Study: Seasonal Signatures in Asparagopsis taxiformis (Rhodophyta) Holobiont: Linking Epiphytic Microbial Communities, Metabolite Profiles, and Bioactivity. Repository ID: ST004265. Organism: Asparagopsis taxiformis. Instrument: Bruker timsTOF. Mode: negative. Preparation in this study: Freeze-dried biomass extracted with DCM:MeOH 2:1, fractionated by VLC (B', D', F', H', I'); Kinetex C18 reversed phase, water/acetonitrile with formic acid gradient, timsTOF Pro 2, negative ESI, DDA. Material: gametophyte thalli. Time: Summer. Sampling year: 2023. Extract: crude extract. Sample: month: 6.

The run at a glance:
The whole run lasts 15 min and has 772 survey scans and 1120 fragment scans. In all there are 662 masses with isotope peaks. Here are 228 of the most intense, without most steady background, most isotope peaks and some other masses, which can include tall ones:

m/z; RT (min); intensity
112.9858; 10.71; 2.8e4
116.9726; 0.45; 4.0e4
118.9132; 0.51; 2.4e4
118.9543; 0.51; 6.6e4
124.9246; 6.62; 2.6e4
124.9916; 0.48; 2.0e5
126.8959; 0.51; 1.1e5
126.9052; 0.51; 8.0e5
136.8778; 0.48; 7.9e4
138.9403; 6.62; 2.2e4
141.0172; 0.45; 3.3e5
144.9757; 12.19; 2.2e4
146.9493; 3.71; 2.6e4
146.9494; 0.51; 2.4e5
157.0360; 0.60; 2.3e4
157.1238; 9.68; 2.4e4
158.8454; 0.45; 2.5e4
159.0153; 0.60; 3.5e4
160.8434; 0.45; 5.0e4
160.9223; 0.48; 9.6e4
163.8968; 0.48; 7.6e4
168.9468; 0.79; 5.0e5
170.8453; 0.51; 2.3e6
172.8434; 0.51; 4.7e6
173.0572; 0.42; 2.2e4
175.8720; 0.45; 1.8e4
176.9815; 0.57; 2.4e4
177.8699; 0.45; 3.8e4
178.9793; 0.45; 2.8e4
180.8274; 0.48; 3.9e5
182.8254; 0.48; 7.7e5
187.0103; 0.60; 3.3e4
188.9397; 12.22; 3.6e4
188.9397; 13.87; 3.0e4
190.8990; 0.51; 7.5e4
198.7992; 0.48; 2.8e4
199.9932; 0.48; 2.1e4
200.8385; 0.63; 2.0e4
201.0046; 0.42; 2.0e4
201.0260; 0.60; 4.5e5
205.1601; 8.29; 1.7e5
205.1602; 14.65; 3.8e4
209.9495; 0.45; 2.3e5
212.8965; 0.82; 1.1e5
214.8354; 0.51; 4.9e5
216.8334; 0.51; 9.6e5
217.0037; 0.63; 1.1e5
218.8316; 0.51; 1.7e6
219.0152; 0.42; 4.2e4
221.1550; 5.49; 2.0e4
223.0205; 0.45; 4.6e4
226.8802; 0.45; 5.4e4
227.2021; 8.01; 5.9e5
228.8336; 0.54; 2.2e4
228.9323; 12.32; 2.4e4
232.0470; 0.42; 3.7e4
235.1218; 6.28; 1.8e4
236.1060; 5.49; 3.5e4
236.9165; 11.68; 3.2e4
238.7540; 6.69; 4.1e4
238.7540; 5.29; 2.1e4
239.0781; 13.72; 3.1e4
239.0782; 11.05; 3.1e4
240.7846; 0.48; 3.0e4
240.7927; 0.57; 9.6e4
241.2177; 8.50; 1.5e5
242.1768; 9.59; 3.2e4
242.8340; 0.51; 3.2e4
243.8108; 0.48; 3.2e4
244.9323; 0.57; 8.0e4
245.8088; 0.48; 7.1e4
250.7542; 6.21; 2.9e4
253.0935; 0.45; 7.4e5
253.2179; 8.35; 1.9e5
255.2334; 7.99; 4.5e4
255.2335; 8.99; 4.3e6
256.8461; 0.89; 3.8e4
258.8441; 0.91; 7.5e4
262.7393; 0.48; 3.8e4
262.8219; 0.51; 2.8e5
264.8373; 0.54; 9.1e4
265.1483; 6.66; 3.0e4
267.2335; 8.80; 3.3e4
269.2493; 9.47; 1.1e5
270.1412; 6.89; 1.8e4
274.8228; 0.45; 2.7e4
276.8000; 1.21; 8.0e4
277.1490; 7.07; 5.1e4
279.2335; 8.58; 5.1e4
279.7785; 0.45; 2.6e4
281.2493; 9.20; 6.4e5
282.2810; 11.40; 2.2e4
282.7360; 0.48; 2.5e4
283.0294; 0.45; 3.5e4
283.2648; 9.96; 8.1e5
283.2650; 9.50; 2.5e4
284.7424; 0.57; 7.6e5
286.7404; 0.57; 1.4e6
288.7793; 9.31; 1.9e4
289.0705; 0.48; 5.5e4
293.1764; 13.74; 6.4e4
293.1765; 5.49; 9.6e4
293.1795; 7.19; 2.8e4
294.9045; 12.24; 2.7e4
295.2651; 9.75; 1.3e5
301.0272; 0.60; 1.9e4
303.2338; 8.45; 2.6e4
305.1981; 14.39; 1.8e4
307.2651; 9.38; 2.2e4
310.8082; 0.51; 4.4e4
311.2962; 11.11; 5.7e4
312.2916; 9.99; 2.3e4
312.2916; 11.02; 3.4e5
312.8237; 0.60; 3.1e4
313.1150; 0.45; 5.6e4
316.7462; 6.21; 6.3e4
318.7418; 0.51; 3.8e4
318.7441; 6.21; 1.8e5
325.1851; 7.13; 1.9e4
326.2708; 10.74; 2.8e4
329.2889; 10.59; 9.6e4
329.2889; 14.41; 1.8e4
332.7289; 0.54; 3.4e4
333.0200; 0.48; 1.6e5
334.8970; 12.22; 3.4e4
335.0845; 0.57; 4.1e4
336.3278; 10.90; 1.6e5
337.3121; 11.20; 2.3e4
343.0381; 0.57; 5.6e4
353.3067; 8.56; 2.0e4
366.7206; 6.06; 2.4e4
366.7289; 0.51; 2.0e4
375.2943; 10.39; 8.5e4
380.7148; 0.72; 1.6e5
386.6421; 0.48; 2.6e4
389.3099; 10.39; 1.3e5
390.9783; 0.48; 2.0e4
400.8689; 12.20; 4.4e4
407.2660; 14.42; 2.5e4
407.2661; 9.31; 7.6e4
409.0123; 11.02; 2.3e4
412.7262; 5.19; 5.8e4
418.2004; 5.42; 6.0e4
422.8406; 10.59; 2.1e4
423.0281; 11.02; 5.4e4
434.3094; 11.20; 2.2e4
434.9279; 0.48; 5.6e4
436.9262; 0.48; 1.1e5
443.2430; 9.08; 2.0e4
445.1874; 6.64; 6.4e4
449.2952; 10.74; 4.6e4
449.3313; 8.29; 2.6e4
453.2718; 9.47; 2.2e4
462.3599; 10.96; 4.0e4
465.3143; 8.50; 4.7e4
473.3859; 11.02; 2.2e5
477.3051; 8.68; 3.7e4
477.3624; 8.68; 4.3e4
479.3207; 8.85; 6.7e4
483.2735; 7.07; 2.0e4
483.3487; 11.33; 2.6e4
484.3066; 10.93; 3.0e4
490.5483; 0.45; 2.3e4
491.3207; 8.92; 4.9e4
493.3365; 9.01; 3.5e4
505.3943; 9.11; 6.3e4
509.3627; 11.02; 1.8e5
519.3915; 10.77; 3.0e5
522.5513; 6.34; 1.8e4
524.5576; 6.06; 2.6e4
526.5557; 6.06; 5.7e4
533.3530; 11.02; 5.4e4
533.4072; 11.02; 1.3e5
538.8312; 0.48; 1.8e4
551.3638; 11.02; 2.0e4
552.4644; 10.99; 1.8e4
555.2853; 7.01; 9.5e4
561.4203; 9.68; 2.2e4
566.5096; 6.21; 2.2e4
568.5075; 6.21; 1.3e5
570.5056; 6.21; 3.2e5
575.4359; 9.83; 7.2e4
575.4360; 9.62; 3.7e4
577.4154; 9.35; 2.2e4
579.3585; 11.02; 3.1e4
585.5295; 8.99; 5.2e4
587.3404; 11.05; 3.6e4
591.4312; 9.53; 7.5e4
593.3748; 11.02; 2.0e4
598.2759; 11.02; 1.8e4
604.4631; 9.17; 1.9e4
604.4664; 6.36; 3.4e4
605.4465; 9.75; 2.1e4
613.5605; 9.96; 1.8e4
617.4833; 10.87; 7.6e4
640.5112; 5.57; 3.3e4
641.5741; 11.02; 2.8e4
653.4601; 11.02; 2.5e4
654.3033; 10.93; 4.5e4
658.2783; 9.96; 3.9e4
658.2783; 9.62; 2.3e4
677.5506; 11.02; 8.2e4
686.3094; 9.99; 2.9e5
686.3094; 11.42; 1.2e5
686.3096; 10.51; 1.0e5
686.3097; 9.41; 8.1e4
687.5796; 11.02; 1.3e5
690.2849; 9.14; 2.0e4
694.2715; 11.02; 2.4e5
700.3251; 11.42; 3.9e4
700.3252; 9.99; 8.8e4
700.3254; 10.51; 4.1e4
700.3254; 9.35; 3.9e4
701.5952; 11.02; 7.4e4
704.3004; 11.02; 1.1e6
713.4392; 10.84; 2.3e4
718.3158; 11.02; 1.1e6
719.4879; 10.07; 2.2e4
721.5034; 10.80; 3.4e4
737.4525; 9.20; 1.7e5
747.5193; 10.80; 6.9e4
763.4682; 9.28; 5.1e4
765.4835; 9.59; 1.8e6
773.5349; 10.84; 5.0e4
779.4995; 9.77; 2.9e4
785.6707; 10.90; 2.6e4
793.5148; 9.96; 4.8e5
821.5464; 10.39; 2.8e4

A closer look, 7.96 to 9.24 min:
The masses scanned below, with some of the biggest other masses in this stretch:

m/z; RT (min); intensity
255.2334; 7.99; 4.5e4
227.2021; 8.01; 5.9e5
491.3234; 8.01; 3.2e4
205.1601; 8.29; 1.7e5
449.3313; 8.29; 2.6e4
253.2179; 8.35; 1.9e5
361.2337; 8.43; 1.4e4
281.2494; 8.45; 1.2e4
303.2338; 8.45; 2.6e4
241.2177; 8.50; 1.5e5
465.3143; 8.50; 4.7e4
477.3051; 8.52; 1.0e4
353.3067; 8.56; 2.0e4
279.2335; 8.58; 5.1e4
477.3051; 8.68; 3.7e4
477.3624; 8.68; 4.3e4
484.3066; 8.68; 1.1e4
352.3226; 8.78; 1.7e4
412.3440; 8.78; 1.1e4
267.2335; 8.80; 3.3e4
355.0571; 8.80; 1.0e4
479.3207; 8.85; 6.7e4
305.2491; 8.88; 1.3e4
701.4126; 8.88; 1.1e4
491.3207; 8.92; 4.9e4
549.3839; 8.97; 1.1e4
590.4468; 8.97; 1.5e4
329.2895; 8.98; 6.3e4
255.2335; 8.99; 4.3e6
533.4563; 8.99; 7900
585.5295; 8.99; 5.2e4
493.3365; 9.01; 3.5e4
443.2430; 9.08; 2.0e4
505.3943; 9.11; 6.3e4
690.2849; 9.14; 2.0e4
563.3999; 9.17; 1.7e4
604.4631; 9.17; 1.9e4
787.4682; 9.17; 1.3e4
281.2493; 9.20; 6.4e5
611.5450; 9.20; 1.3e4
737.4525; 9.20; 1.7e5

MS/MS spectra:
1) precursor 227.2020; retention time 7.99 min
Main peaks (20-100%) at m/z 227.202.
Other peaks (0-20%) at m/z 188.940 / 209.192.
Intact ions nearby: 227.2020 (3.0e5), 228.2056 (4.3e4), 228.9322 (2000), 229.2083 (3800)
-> The ion is C14H27O2-. This scan alone may not settle the call.

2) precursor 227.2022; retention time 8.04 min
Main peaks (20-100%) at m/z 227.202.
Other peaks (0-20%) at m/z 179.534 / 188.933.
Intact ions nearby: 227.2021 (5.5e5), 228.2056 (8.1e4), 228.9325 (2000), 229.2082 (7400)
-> The ion is C14H27O2-. This scan alone may not settle the call.

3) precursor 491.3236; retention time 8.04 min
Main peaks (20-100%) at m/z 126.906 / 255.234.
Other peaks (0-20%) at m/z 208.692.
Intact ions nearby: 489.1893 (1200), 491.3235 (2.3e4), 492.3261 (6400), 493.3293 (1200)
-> Tentatively the lipid MGMG 16:0 (C25H48O9, [M-H]-). This scan alone may not settle the call. Estimated probability 0.52.
Fragment ions:
  255.234 C16H31O2-

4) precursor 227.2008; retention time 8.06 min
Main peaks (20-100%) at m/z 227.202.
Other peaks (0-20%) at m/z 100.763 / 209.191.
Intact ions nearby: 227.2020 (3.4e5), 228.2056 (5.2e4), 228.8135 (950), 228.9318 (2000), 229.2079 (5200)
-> The ion is C14H27O2-. This scan alone may not settle the call.

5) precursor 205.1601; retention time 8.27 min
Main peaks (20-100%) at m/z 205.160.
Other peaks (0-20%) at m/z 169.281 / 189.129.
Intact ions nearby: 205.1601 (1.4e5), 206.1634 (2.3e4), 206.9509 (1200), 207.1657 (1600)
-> C14H21O-; most likely C14H22O as [M-H]-. No structure assigned. This scan alone may not settle the call. Estimated probability 0.86.
Structure candidates for C14H22O [M-H]-, most likely first:
  2,4-di-tert-Butylphenol, CC(C)(C)c1ccc(O)c(C(C)(C)C)c1 0.39
  2,6-Di-tert-butylphenol, CC(C)(C)c1cccc(C(C)(C)C)c1O 0.22
  2,5-Di-tert-butylphenol, CC(C)(C)c1ccc(C(C)(C)C)c(O)c1 0.13
  something else 0.26
Fragment ions:
  205.160 precursor
  189.129 C13H17O- (loss of CH4)

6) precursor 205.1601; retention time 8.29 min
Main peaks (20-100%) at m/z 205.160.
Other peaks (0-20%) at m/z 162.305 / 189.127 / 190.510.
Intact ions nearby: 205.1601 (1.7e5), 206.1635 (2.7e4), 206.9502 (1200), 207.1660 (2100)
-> The ion is C14H21O-. This scan alone may not settle the call.

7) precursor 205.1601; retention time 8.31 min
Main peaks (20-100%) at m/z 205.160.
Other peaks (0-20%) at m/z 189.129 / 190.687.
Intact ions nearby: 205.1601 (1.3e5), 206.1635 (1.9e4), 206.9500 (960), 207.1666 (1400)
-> C14H21O-; most likely C14H22O as [M-H]-. No structure assigned. This scan alone may not settle the call. Estimated probability 0.93.
Structure candidates for C14H22O [M-H]-, most likely first:
  2,4-di-tert-Butylphenol, CC(C)(C)c1ccc(O)c(C(C)(C)C)c1 0.30
  2,6-Di-tert-butylphenol, CC(C)(C)c1cccc(C(C)(C)C)c1O 0.17
  2,5-Di-tert-butylphenol, CC(C)(C)c1ccc(C(C)(C)C)c(O)c1 0.15
  3,5-Di-tert-butylphenol, CC(C)(C)c1cc(O)cc(C(C)(C)C)c1 0.07
  3,4-ditert-butylphenol, CC(C)(C)c1ccc(O)cc1C(C)(C)C 0.03
  something else 0.28
Fragment ions:
  205.160 precursor
  189.129 C13H17O- (loss of CH4)

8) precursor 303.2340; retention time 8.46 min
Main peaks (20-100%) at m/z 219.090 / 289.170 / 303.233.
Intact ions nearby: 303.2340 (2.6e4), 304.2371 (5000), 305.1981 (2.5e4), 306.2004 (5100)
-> Best ion formula, uncertain: C20H31O2-. Some main peaks are unassigned, so the spectrum may be mixed.

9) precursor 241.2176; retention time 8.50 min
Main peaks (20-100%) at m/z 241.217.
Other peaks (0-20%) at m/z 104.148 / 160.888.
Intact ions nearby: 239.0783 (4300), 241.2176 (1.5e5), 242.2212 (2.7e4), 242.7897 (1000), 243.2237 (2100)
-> Best ion formula, uncertain: C15H29O2-. This scan alone may not settle the call.

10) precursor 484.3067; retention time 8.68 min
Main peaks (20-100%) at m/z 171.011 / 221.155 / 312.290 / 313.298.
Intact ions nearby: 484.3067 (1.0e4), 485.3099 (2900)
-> Best ion formula, uncertain: C29H42NO5-.

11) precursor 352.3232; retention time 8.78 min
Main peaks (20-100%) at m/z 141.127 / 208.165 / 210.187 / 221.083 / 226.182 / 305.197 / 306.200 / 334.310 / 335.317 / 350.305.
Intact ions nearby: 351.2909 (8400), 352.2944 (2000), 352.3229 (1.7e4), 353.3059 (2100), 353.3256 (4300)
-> Best ion formula, uncertain: C22H42NO2-. This scan alone may not settle the call.

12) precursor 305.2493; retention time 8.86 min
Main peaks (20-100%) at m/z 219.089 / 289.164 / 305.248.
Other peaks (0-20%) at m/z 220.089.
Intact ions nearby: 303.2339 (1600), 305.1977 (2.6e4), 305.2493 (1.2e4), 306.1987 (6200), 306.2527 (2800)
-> Best ion formula, uncertain: C20H33O2-. This scan alone may not settle the call. Some main peaks are unassigned, so the spectrum may be mixed. The spectrum may be mixed.

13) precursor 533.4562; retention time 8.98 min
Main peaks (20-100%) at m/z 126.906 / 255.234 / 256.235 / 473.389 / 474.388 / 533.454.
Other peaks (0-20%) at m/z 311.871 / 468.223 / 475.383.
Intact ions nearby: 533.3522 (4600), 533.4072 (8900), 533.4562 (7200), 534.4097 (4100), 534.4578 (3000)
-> The ion is C32H62NaO4-. Another ion of the same compound would help confirm this. Some main peaks are unassigned, so the spectrum may be mixed. The spectrum may be mixed.

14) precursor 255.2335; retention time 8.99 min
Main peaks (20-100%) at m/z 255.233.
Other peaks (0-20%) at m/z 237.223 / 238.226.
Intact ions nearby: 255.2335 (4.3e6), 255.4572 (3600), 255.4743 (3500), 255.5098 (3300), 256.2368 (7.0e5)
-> The ion is C16H31O2-. This scan alone may not settle the call. Estimated probability 0.90.
Structure candidates for C16H32O2 [M-H]-, most likely first:
  Palmitic acid, CCCCCCCCCCCCCCCC(=O)O 0.28
  something else 0.72
Fragment ions:
  255.233 precursor
  237.223 C16H29O- (loss of H2O)

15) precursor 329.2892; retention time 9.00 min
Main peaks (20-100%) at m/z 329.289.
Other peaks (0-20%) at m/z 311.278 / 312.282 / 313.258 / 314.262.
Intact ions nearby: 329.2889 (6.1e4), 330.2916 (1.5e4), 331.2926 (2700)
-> Best ion formula, uncertain: C20H41OS-. This scan alone may not settle the call. Estimated probability 0.79.
Fragment ions:
  329.289 precursor
  313.258 C19H37OS- (loss of CH4)
  311.278 C20H39S- (loss of H2O)

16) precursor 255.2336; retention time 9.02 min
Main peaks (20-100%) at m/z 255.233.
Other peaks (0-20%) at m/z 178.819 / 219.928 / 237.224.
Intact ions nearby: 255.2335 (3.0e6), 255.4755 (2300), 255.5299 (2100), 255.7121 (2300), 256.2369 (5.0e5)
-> The ion is C16H31O2-. This scan alone may not settle the call.

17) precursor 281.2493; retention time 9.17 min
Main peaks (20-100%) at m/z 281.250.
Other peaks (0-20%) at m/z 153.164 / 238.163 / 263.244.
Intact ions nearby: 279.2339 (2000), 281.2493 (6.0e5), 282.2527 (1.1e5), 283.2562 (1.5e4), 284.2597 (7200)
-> The ion is C18H33O2-. This scan alone may not settle the call.

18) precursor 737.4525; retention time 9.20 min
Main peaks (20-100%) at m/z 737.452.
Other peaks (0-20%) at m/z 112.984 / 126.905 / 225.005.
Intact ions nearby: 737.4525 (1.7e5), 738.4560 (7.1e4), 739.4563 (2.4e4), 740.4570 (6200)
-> Best ion formula, uncertain: C37H69O12S-.

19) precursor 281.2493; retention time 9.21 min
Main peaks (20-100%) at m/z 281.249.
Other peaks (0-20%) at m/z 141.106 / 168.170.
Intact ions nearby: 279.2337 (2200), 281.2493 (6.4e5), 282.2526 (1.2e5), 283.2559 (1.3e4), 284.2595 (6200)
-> The ion is C18H33O2-. This scan alone may not settle the call.

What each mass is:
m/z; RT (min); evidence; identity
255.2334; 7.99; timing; probably an in-source fragment of the molecule that gives 491.3234 (tentatively MGMG 16:0)
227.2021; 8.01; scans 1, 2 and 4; probably C14H27O2-
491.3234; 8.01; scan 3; tentatively MGMG 16:0, C25H48O9 [M-H]-
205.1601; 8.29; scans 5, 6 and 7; probably C14H22O [M-H]-
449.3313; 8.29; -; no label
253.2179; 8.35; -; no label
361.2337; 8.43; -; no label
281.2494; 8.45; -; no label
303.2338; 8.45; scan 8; tentatively C20H31O2- (the spectrum may be mixed)
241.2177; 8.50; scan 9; tentatively C15H29O2-
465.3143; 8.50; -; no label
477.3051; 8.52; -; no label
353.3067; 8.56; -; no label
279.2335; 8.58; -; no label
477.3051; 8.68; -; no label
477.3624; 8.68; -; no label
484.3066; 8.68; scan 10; tentatively C29H42NO5-
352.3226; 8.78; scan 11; tentatively C22H42NO2-
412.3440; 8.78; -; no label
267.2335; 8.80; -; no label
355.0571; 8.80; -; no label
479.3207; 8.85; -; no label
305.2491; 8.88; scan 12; tentatively C20H33O2- (the spectrum may be mixed)
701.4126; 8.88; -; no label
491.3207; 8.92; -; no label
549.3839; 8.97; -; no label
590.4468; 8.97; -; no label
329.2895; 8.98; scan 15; tentatively C20H41OS-
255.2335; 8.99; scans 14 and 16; probably C16H31O2-
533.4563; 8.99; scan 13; probably C32H62NaO4- (the spectrum may be mixed)
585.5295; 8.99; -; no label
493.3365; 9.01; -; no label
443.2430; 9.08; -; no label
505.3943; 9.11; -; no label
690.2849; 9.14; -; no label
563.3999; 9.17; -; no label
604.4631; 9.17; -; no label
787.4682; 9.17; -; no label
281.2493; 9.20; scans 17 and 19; probably C18H33O2-
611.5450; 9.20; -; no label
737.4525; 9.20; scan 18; tentatively C37H69O12S-

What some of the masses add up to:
- At 8.01 min, 2 masses probably come from one molecule, tentatively MGMG 16:0 (C25H48O9): 491.3234 [M-H]- and 255.2334 fragment.